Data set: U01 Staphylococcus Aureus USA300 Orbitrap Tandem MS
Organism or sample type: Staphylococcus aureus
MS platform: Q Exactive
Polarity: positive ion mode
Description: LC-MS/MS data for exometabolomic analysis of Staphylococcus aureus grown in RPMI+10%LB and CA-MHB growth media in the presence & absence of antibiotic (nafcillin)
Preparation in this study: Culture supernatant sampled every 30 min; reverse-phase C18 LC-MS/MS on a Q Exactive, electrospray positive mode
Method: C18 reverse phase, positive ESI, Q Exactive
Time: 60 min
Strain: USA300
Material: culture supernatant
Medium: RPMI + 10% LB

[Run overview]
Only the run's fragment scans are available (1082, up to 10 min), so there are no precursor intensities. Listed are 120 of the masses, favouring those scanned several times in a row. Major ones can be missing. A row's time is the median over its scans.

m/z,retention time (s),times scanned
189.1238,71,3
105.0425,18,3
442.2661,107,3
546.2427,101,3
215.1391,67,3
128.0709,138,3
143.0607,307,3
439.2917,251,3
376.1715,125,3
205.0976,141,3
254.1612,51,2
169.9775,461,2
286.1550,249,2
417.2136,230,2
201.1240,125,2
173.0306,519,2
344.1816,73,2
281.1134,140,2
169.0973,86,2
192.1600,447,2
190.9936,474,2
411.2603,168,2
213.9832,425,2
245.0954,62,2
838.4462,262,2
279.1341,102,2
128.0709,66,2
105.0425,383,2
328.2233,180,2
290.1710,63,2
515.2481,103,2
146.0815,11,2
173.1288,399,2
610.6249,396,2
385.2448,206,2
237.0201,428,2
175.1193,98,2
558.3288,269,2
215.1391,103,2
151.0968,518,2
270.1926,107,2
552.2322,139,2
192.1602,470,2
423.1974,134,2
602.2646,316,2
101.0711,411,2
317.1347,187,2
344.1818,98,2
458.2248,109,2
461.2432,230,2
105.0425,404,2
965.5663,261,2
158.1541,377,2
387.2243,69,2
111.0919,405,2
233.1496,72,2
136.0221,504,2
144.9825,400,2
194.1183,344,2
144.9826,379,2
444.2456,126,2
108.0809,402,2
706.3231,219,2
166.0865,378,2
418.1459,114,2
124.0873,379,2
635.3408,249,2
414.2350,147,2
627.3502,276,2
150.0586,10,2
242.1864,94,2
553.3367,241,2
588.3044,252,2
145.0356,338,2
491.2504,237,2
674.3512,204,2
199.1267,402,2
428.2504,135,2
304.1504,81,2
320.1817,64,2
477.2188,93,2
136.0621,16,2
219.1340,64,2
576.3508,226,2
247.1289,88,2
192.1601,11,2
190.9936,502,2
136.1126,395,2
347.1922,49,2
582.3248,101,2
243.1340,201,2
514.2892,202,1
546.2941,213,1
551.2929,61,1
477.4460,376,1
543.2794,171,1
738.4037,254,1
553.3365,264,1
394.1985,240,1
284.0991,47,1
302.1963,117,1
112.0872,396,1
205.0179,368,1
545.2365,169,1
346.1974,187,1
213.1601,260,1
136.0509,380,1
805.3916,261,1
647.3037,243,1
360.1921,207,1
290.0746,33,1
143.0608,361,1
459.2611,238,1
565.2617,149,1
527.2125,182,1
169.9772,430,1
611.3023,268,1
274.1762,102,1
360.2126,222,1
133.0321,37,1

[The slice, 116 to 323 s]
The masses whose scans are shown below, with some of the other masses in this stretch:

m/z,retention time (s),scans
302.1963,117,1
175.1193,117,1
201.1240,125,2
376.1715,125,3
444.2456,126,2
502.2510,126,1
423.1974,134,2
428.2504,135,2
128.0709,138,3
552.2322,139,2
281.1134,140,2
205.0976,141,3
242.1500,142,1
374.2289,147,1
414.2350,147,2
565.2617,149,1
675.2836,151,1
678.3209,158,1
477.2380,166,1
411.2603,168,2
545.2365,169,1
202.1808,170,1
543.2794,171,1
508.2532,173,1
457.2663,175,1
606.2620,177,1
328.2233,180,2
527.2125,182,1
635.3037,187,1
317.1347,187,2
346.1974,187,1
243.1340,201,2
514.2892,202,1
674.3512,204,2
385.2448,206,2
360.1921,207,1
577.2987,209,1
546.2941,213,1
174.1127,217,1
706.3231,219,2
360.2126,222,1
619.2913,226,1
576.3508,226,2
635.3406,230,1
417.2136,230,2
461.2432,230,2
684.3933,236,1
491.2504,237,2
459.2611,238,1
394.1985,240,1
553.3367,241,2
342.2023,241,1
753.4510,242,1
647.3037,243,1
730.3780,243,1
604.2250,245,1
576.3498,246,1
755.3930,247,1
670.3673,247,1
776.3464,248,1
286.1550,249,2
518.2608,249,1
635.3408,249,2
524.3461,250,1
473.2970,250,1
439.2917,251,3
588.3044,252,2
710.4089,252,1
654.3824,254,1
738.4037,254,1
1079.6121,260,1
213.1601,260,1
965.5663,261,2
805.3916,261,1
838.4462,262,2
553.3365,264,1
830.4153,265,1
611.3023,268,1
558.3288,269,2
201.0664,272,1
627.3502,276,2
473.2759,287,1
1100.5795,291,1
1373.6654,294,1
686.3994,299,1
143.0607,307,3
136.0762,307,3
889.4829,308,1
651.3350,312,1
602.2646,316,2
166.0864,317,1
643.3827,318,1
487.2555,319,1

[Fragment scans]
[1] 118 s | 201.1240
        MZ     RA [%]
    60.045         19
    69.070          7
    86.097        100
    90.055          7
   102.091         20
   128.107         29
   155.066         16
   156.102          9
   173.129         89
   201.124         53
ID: Fragments: 173.129 C8H17N2O2+, 156.102 C8H14NO2+, 128.107 C7H14NO+, 102.091 C5H12NO+, 86.097 C5H12N+, 60.045 C2H6NO+. Ion formula C9H17N2O3+; adduct and structure open. Confidence 0.99.
Structure candidates, most likely first:
CC(C)CC1N=C(O)C(CO)N=C1O as [M+H]+ 0.07
Cyclo-(Ile-Ser), CCC(C)C1NC(=O)C(CO)NC1=O as [M+H]+ 0.07
Ser-Ile, CCC(C)C(NC(=O)C(N)CO)C(=O)O as [M+H-H2O]+ 0.04
something else 0.82

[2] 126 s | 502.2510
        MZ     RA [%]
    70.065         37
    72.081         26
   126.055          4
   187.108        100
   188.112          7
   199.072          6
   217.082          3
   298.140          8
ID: Fragments: 298.140 C13H20N3O5+, 199.072 C8H11N2O4+, 187.108 C8H15N2O3+, 72.081 C4H10N+, 70.065 C4H8N+. Likely formula C21H35N5O9 ([M+H]+, ion C21H36N5O9+). Confidence 0.99. Likely class: Polypeptides.

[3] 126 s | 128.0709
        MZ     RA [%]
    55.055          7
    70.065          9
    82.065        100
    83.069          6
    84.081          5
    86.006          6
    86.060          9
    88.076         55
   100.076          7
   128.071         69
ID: Fragment formulas: 82.065 C5H8N+, 70.065 C4H8N+. Likely formula C6H9NO2 ([M+H]+, ion C6H10NO2+). Confidence 0.82. Likely class: Carboxylic acids and derivatives.
Structure candidates for C6H9NO2 [M+H]+, most likely first:
2,3,4,5-tetrahydropyridine-2-carboxylic acid, O=C(O)C1CCCC=N1 0.10
4-methyl-2,3-dihydro-1H-pyrrole-2-carboxylic acid, CC1=CNC(C(=O)O)C1 0.06
something else 0.84

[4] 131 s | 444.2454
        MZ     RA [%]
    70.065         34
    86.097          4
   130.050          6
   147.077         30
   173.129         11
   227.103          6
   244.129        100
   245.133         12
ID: Fragments: 244.129 C10H18N3O4+, 173.129 C8H17N2O2+, 147.077 C5H11N2O3+, 70.065 C4H8N+. Likely formula C19H33N5O7 ([M+H]+, ion C19H34N5O7+). Confidence 0.98.
Structure candidates for C19H33N5O7 [M+H]+, most likely first:
CCC(C)C(NC(=O)C(N)CO)C(=O)N1CCCC1C(=O)NC(CCC(N)=O)C(=O)O (in silico) 0.13
CC(C)CC(NC(=O)C(N)CO)C(=O)N1CCCC1C(=O)NC(CCC(N)=O)C(=O)O (in silico) 0.06
something else 0.81

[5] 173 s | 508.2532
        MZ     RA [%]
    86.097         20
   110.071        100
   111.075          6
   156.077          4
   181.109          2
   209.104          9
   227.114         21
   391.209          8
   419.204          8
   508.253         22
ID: Assigned product ions: 209.104 C9H13N4O2+, 110.071 C5H8N3+, 86.097 C5H12N+. Likely formula C22H33N7O7 ([M+H]+, ion C22H34N7O7+). Confidence 0.96. Likely class: Polypeptides.
Structure candidates for C22H33N7O7 [M+H]+, most likely first:
CCC(C)C(NC(=O)CNC(=O)C1CCC(=O)N1)C(=O)NC(Cc1cnc[nH]1)C(=O)NC(C)C(=O)O (in silico) 0.21
something else 0.79

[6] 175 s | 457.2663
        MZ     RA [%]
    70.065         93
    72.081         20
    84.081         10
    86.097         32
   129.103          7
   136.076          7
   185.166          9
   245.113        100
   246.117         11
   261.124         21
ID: Likely formula C21H36N4O7 ([M+H]+, ion C21H37N4O7+). Confidence 0.98.

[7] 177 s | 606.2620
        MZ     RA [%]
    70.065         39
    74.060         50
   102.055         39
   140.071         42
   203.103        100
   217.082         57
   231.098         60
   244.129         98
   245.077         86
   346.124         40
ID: Likely formula C24H39N5O13 ([M+H]+, ion C24H40N5O13+). Confidence 0.96. Likely class: Carboxylic acids and derivatives.

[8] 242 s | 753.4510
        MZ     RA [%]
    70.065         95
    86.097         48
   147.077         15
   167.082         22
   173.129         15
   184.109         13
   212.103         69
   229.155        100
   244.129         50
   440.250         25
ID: Fragment formulas: 244.129 C10H18N3O4+, 229.155 C11H21N2O3+, 212.103 C9H14N3O3+, 70.065 C4H8N+. Likely formula C35H60N8O10 ([M+H]+, ion C35H61N8O10+). Confidence 0.88. Likely class: Polypeptides.

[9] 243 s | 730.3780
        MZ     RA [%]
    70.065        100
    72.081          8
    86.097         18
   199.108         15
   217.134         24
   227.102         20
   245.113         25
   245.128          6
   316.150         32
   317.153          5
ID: Likely formula C35H51N7O10 ([M+H]+, ion C35H52N7O10+). Confidence 0.89. Likely class: Carboxylic acids and derivatives.
Structure candidates for C35H51N7O10 [M+H]+, most likely first:
CC(C)CC(NC(=O)CN)C(=O)NC(C)C(=O)N1CCCC1C(=O)NC(Cc1ccccc1)C(=O)N1CCCC1C(=O)NC(CCC(=O)O)C(=O)O (in silico) 0.15
something else 0.85

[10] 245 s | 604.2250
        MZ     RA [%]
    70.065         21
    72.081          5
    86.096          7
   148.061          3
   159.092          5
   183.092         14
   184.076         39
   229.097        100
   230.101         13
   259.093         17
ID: Low-mass fragments fit 159.092 C10H11N2+, 86.096 C5H12N+, 70.065 C4H8N+. Often a marker: 70.065 (proline immonium); isomers are possible. No formula scored well. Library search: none.

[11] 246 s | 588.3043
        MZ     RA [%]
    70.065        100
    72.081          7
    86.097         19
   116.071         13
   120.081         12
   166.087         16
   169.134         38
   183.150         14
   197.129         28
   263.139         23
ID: Fragments: 263.139 C14H19N2O3+, 197.129 C10H17N2O2+, 169.134 C9H17N2O+, 166.087 C9H12NO2+, 86.097 C5H12N+, 70.065 C4H8N+. Likely formula C29H41N5O8 ([M+H]+, ion C29H42N5O8+). Confidence 0.96.
Structure candidates for C29H41N5O8 [M+H]+, most likely first:
CC(C)C(NC(=O)C1CCCN1)C(=O)NC(CCC(=O)O)C(=O)N1CCCC1C(=O)NC(Cc1ccccc1)C(=O)O 0.50
something else 0.50

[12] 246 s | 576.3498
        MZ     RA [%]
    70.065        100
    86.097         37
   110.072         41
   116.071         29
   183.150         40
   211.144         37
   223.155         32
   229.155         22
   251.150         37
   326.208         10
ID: Peaks explained: 110.072 C5H8N3+, 70.065 C4H8N+. Likely formula C28H45N7O6 ([M+H]+, ion C28H46N7O6+). Confidence 0.98. Likely class: Polypeptides.

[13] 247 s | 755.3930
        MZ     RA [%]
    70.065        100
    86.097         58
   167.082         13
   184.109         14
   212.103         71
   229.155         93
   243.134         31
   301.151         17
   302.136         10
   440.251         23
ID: Likely formula C33H54N8O12 ([M+H]+, ion C33H55N8O12+). Confidence 0.84.

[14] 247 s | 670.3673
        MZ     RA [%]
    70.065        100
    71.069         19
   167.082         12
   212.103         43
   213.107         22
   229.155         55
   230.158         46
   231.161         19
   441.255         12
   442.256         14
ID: Low-mass fragments fit 167.082 C8H11N2O2+, 70.065 C4H8N+. Often a marker: 70.065 (proline immonium); isomers are possible. No formula scored well. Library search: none.

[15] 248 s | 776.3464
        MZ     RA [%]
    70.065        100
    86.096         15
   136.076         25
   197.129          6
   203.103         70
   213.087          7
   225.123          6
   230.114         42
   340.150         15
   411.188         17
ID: Assigned ions: 230.114 C9H16N3O4+, 203.103 C8H15N2O4+, 70.065 C4H8N+. Likely formula C35H49N7O13 ([M+H]+, ion C35H50N7O13+). Confidence 0.89. Likely class: Polypeptides.
Structure candidates for C35H49N7O13 [M+H]+, most likely first:
CC(C)CC(NC(=O)C1CCC(=O)N1)C(=O)NC(CC(=O)O)C(=O)NC(C)C(=O)NC(Cc1ccc(O)cc1)C(=O)N1CCCC1C(=O)NC(CO)C(=O)O (in silico) 0.13
CCC(C)C(NC(=O)C1CCC(=O)N1)C(=O)NC(CC(=O)O)C(=O)NC(C)C(=O)NC(Cc1ccc(O)cc1)C(=O)N1CCCC1C(=O)NC(CO)C(=O)O (in silico) 0.05
something else 0.82

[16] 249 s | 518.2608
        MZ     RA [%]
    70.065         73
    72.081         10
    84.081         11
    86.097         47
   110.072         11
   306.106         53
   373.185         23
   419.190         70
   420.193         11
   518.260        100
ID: Ion formula probably C23H37N5NaO7+. A better scan would help confirm this. Confidence 0.72.
Structure candidates for C23H37N5O7 [M+Na]+, most likely first:
CCC(C)C(NC(=O)C1CCCN1C(=O)CNC(=O)C1CCC(=O)N1)C(=O)NC(C(=O)O)C(C)C (in silico) 0.10
CC(C)CC(NC(=O)C1CCCN1C(=O)CNC(=O)C1CCC(=O)N1)C(=O)NC(C(=O)O)C(C)C (in silico) 0.05
something else 0.85

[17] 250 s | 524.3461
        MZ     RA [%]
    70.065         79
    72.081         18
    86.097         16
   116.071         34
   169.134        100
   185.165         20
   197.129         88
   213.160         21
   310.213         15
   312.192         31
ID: Fragments: 197.129 C10H17N2O2+, 169.134 C9H17N2O+, 116.071 C5H10NO2+, 70.065 C4H8N+. Tentatively CC(C)CC(NC(=O)C(N)C(C)C)C(=O)N1CCCC1C(=O)NC(C(=O)N1CCCC1C(=O)O)C(C)C or a related isomer (C26H45N5O6, [M+H]+). Confidence 0.61. Likely class: Polypeptides.

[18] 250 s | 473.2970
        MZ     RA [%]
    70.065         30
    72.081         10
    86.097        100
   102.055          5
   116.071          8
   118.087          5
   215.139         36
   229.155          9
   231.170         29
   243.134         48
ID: Ion formula probably C22H41N4O7+. Confidence 0.73.

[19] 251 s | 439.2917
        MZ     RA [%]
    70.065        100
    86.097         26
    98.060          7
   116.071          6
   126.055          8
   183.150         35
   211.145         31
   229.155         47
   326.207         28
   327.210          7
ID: Assigned product ions: 229.155 C11H21N2O3+, 70.065 C4H8N+. Likely formula C22H38N4O5 ([M+H]+, ion C22H39N4O5+). Confidence 1.00. Likely class: Polypeptides.
Structure candidates for C22H38N4O5 [M+H]+, most likely first:
CC(C)CC(N)C(=O)N1CCCC1C(=O)N1CCCC1C(=O)NC(CC(C)C)C(=O)O 0.04
CCC(C)C(NC(=O)C1CCCN1C(=O)C1CCCN1C(=O)C(N)CC(C)C)C(=O)O (in silico) 0.04
CCC(C)C(N)C(=O)N1CCCC1C(=O)N1CCCC1C(=O)NC(C(=O)O)C(C)CC (in silico) 0.03
CCC(C)C(N)C(=O)N1CCCC1C(=O)N1CCCC1C(=O)NC(CC(C)C)C(=O)O (in silico) 0.03
something else 0.86

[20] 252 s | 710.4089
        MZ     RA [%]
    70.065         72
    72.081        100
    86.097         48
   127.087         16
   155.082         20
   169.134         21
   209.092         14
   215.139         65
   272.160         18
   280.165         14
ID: Fragment formulas: 215.139 C10H19N2O3+, 72.081 C4H10N+, 70.065 C4H8N+. [M+H]+ of C33H55N7O10; probably CC(C)CC(NC(=O)C(NC(=O)C1CCCN1C(=O)C(N)CCC(=O)O)C(C)C)C(=O)NCC(=O)N1CCCC1C(=O)NC(C(=O)O)C(C)C or a near isomer. Confidence 0.74.

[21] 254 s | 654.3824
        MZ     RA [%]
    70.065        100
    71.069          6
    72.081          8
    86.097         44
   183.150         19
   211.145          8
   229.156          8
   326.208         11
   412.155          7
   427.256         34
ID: Likely formula C30H51N7O9 ([M+H]+, ion C30H52N7O9+). A better scan would help confirm this. Confidence 0.73.
Structure candidates for C30H51N7O9 [M+H]+, most likely first:
CCC(C)C(NC(=O)C(N)CC(N)=O)C(=O)N1CCCC1C(=O)N1CCCC1C(=O)NC(CC(C)C)C(=O)NC(C(=O)O)C(C)O 0.09
CC(C)CC(NC(=O)C1CCCN1C(=O)C1CCCN1C(=O)C(CC(C)C)NC(=O)C(N)CC(N)=O)C(=O)NC(C(=O)O)C(C)O 0.07
CCC(C)C(NC(=O)C1CCCN1C(=O)C(CCC(=O)O)NC(=O)C(C)NC(=O)C(N)CCCCN)C(=O)N1CCCC1C(=O)O (in silico) 0.04
something else 0.80

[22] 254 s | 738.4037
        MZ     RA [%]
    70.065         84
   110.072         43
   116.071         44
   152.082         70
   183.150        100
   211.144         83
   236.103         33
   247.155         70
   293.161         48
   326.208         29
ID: Assigned ions: 183.150 C10H19N2O+, 70.065 C4H8N+. Likely formula C34H55N7O11 ([M+H]+, ion C34H56N7O11+). Confidence 0.76.
Structure candidates for C34H55N7O11 [M+H]+, most likely first:
CC(C)CC(NC(=O)C1CCCN1C(=O)C(CC(C)C)NC(=O)C(Cc1cnc[nH]1)NCC(=O)C(O)C(O)C(O)CO)C(=O)N1CCCC1C(=O)O (in silico) 0.13
something else 0.87

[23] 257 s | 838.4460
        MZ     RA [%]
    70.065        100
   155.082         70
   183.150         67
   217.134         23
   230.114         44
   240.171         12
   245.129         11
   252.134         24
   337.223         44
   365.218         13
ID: Assigned product ions: 155.082 C7H11N2O2+, 70.065 C4H8N+. Tentatively CCC(C)C(NC(=O)C1CCCN1C(=O)CNC(=O)C1CCCN1C(=O)C(Cc1ccccc1)NC(=O)C1CCCN1)C(=O)N1CCCC1C(=O)NC(CC(N)=O)C(=O)O or a related isomer (C41H59N9O10, [M+H]+). Confidence 0.51. Likely class: Peptidomimetics.
Structure candidates for C41H59N9O10 [M+H]+, most likely first:
CCC(C)C(NC(=O)C1CCCN1C(=O)CNC(=O)C1CCCN1C(=O)C(Cc1ccccc1)NC(=O)C1CCCN1)C(=O)N1CCCC1C(=O)NC(CC(N)=O)C(=O)O 0.42
CC(C)CC(NC(=O)C1CCCN1C(=O)CNC(=O)C1CCCN1C(=O)C(Cc1ccccc1)NC(=O)C1CCCN1)C(=O)N1CCCC1C(=O)NC(CC(N)=O)C(=O)O (in silico) 0.03
something else 0.55

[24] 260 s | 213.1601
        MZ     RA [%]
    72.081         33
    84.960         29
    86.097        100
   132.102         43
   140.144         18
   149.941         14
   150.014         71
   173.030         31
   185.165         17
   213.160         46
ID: Precursor loses CO to 185.165. Fragment formulas: 140.144 C9H18N+, 132.102 C6H14NO2+, 86.097 C5H12N+, 72.081 C4H10N+. Ion formula probably C11H21N2O2+. Confidence 0.79. Likely class: Carboxylic acids and derivatives.

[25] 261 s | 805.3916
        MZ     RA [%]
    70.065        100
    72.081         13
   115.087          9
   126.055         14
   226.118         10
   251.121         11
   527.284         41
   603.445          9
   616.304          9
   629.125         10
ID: Likely formula C37H56N8O10S ([M+H]+, ion C37H57N8O10S+). A better scan would help confirm this. Confidence 0.86.
Structure candidates for C37H56N8O10S [M+H]+, most likely first:
CSCCC(N)C(=O)NC(Cc1ccccc1)C(=O)N1CCCC1C(=O)N1CCCC1C(=O)NC(CCC(N)=O)C(=O)NC(CO)C(=O)NC(C(=O)O)C(C)C (in silico) 0.15
something else 0.85

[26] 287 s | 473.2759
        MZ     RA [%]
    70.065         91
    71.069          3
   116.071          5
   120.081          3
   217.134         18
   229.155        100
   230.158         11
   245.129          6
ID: Peaks explained: 229.155 C11H21N2O3+, 217.134 C13H17N2O+, 70.065 C4H8N+. Ion formula C25H37N4O5+; adduct and structure open. Confidence 0.94. Likely class: Polypeptides.

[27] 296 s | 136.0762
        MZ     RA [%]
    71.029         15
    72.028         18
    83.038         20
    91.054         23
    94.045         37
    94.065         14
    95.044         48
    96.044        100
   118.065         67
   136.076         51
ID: Peaks explained: 118.065 C8H8N+, 96.044 C5H6NO+, 94.065 C6H8N+, 91.054 C7H7+. Ion formula C8H10NO+; adduct and structure open. Confidence 0.96.

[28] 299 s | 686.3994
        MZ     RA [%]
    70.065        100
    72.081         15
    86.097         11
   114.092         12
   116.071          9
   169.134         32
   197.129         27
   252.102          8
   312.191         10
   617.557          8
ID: Low-mass fragments fit 169.134 C9H17N2O+, 114.092 C6H12NO+, 86.097 C5H12N+, 72.081 C4H10N+, 70.065 C4H8N+. Often a marker: 70.065 (proline immonium); isomers are possible. No formula scored well. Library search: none.

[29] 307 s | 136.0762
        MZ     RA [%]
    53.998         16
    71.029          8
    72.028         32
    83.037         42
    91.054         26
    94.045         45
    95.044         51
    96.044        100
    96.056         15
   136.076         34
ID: Assigned ions: 96.044 C5H6NO+, 91.054 C7H7+, 53.998 C2NO+. Ion formula C8H10NO+; adduct and structure open. Confidence 0.96.

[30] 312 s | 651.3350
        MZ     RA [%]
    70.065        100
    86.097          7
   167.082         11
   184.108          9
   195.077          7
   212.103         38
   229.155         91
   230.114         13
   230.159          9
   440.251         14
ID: Low-mass fragments fit 167.082 C8H11N2O2+, 86.097 C5H12N+, 70.065 C4H8N+. Often a marker: 70.065 (proline immonium); isomers are possible. No formula scored well. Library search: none.

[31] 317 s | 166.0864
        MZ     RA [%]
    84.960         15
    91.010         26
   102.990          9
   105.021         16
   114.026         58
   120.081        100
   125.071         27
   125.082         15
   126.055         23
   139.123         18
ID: Precursor loses CH2O2 to 120.081. Assigned ions: 126.055 C6H8NO2+, 120.081 C8H10N+. Likely formula C9H11NO2 ([M+H]+, ion C9H12NO2+).

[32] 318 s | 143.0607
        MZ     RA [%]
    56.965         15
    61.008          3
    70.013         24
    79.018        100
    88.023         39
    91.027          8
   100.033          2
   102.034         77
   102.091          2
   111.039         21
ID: Low-mass fragments fit 102.034 C7H4N+. No formula scored well. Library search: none.

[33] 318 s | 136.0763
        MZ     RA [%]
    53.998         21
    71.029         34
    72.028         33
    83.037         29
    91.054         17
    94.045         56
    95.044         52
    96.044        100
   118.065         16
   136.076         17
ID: Ion formula C8H10NO+; adduct and structure open. Confidence 0.96.

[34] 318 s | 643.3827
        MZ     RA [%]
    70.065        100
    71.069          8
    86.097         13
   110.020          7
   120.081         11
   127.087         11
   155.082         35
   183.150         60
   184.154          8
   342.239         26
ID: Peaks explained: 183.150 C10H19N2O+, 70.065 C4H8N+. Tentatively CCC(C)C(NC(=O)C1CCCN1C(=O)C(Cc1ccccc1)NC(=O)C1CCCN1C(=O)CN)C(=O)NC(CC(C)C)C(=O)O or a related isomer (C33H50N6O7, [M+H]+). Confidence 0.51. Likely class: Polypeptides.
Structure candidates for C33H50N6O7 [M+H]+, most likely first:
CCC(C)C(NC(=O)C1CCCN1C(=O)C(Cc1ccccc1)NC(=O)C1CCCN1C(=O)CN)C(=O)NC(CC(C)C)C(=O)O 0.13
CCC(C)C(NC(=O)C(NC(=O)C1CCCN1C(=O)C(Cc1ccccc1)NC(=O)C1CCCN1C(=O)CN)C(C)CC)C(=O)O 0.05
something else 0.82

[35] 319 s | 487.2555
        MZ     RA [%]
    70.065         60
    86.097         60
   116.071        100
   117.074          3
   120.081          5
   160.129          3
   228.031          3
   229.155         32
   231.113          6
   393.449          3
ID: Ion formula probably C25H35N4O6+. Confidence 0.66.
Structure candidates for C25H34N4O6 [M+H]+, most likely first:
CC(C)CC(NC(=O)C(Cc1ccccc1)NC(=O)C1CCC(=O)N1)C(=O)N1CCCC1C(=O)O (in silico) 0.14
something else 0.86

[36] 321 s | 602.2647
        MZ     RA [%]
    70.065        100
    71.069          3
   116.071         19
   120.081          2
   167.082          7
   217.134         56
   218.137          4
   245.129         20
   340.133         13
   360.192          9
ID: Assigned ions: 340.133 C15H22N3O4S+, 245.129 C14H17N2O2+, 217.134 C13H17N2O+, 167.082 C8H11N2O2+, 116.071 C5H10NO2+, 70.065 C4H8N+. Likely formula C29H39N5O7S ([M+H]+, ion C29H40N5O7S+). Confidence 0.99. Likely class: Polypeptides.
Structure candidates for C29H39N5O7S [M+H]+, most likely first:
CSCCC(NC(=O)C1CCC(=O)N1)C(=O)N1CCCC1C(=O)NC(Cc1ccccc1)C(=O)N1CCCC1C(=O)O (in silico) 0.21
something else 0.79

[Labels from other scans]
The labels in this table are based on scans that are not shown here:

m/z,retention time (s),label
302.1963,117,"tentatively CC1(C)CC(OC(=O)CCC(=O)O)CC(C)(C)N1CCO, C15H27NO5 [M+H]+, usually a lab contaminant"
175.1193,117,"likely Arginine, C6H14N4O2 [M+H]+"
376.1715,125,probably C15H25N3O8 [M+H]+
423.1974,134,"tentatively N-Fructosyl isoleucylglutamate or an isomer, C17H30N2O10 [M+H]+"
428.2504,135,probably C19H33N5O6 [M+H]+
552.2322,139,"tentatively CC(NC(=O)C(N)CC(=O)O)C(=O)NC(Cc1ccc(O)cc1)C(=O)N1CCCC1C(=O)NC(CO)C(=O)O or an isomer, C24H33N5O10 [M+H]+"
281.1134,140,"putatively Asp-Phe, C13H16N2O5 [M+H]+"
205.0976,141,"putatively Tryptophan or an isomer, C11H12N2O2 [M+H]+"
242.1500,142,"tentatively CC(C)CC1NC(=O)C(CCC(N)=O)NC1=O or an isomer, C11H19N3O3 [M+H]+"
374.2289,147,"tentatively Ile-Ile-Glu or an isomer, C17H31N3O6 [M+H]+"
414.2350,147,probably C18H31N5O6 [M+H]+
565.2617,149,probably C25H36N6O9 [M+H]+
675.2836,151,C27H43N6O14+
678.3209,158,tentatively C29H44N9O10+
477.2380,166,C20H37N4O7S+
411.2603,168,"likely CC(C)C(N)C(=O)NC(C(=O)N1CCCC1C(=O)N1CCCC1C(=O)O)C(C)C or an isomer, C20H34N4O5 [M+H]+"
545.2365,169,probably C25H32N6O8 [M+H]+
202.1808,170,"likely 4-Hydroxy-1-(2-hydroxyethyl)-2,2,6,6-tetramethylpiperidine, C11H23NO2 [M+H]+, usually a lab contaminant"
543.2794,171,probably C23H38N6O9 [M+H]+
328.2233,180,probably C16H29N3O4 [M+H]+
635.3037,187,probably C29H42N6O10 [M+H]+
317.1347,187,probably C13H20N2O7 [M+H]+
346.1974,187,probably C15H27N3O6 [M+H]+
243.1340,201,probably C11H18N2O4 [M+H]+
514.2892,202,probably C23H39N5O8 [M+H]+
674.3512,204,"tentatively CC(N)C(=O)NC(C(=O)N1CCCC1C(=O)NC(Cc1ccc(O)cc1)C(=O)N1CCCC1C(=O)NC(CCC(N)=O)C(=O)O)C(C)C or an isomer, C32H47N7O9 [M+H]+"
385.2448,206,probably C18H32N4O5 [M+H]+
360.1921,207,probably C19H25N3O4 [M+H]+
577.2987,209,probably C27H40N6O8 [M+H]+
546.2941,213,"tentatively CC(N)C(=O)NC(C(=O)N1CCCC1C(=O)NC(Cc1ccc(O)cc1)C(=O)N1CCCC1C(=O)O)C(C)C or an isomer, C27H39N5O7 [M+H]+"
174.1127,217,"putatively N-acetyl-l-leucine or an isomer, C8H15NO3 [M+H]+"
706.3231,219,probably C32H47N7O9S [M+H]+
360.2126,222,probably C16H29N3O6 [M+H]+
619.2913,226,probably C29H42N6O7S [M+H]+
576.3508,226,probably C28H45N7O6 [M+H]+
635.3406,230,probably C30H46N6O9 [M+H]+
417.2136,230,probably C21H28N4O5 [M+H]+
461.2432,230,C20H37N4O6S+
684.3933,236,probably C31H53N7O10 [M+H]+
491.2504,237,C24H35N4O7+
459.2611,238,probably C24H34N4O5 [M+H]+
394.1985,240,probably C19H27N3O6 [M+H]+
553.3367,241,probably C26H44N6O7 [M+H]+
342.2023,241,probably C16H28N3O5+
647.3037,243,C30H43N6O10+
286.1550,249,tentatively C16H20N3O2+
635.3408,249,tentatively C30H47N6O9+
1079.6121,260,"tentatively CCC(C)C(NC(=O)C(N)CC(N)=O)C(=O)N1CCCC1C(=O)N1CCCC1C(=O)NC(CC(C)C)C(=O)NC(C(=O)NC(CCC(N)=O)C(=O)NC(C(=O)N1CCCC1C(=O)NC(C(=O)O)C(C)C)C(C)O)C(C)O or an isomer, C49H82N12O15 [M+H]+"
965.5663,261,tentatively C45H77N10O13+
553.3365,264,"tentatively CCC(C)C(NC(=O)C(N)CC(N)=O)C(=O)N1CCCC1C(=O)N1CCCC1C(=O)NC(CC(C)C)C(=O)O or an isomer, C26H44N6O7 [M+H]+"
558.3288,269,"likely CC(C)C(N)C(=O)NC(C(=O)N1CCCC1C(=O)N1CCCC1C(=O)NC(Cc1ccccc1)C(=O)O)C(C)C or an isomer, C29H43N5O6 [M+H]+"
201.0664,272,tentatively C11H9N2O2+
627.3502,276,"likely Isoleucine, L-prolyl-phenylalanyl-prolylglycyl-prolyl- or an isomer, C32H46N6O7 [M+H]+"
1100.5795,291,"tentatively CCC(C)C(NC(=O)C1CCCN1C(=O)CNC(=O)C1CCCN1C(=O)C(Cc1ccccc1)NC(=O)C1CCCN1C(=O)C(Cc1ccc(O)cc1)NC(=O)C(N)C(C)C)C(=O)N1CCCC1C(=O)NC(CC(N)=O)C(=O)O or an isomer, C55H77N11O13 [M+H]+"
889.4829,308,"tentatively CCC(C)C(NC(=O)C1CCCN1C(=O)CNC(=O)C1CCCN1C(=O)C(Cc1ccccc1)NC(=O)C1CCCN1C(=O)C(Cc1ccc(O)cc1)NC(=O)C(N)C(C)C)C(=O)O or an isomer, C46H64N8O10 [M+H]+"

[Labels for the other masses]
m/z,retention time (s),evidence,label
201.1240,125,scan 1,C9H17N2O3+
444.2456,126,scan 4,probably C19H33N5O7 [M+H]+
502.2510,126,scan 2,probably C21H35N5O9 [M+H]+
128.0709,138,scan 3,probably C6H9NO2 [M+H]+
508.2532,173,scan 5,probably C22H33N7O7 [M+H]+
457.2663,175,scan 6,probably C21H36N4O7 [M+H]+
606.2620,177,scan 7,probably C24H39N5O13 [M+H]+
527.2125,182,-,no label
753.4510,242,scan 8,probably C35H60N8O10 [M+H]+
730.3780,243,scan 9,probably C35H51N7O10 [M+H]+
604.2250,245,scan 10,no label
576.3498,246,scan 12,probably C28H45N7O6 [M+H]+
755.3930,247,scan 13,probably C33H54N8O12 [M+H]+
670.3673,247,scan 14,no label
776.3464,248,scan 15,probably C35H49N7O13 [M+H]+
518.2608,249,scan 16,tentatively C23H37N5NaO7+
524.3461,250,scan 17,"tentatively CC(C)CC(NC(=O)C(N)C(C)C)C(=O)N1CCCC1C(=O)NC(C(=O)N1CCCC1C(=O)O)C(C)C or an isomer, C26H45N5O6 [M+H]+"
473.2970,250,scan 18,tentatively C22H41N4O7+
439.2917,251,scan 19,probably C22H38N4O5 [M+H]+
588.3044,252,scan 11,probably C29H41N5O8 [M+H]+
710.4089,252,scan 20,"likely CC(C)CC(NC(=O)C(NC(=O)C1CCCN1C(=O)C(N)CCC(=O)O)C(C)C)C(=O)NCC(=O)N1CCCC1C(=O)NC(C(=O)O)C(C)C or an isomer, C33H55N7O10 [M+H]+"
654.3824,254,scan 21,probably C30H51N7O9 [M+H]+
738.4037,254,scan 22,probably C34H55N7O11 [M+H]+
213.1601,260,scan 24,tentatively C11H21N2O2+
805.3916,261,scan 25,probably C37H56N8O10S [M+H]+
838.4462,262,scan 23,"tentatively CCC(C)C(NC(=O)C1CCCN1C(=O)CNC(=O)C1CCCN1C(=O)C(Cc1ccccc1)NC(=O)C1CCCN1)C(=O)N1CCCC1C(=O)NC(CC(N)=O)C(=O)O or an isomer, C41H59N9O10 [M+H]+"
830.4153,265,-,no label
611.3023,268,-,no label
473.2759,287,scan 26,C25H37N4O5+
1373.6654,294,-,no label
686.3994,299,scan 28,no label
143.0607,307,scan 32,no label
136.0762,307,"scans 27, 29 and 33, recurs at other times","C8H10NO+ (perhaps background, or a peak's tail)"
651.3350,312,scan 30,no label
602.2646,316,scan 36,probably C29H39N5O7S [M+H]+
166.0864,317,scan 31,probably C9H11NO2 [M+H]+
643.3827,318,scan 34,"tentatively CCC(C)C(NC(=O)C1CCCN1C(=O)C(Cc1ccccc1)NC(=O)C1CCCN1C(=O)CN)C(=O)NC(CC(C)C)C(=O)O or an isomer, C33H50N6O7 [M+H]+"
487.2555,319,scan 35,tentatively C25H35N4O6+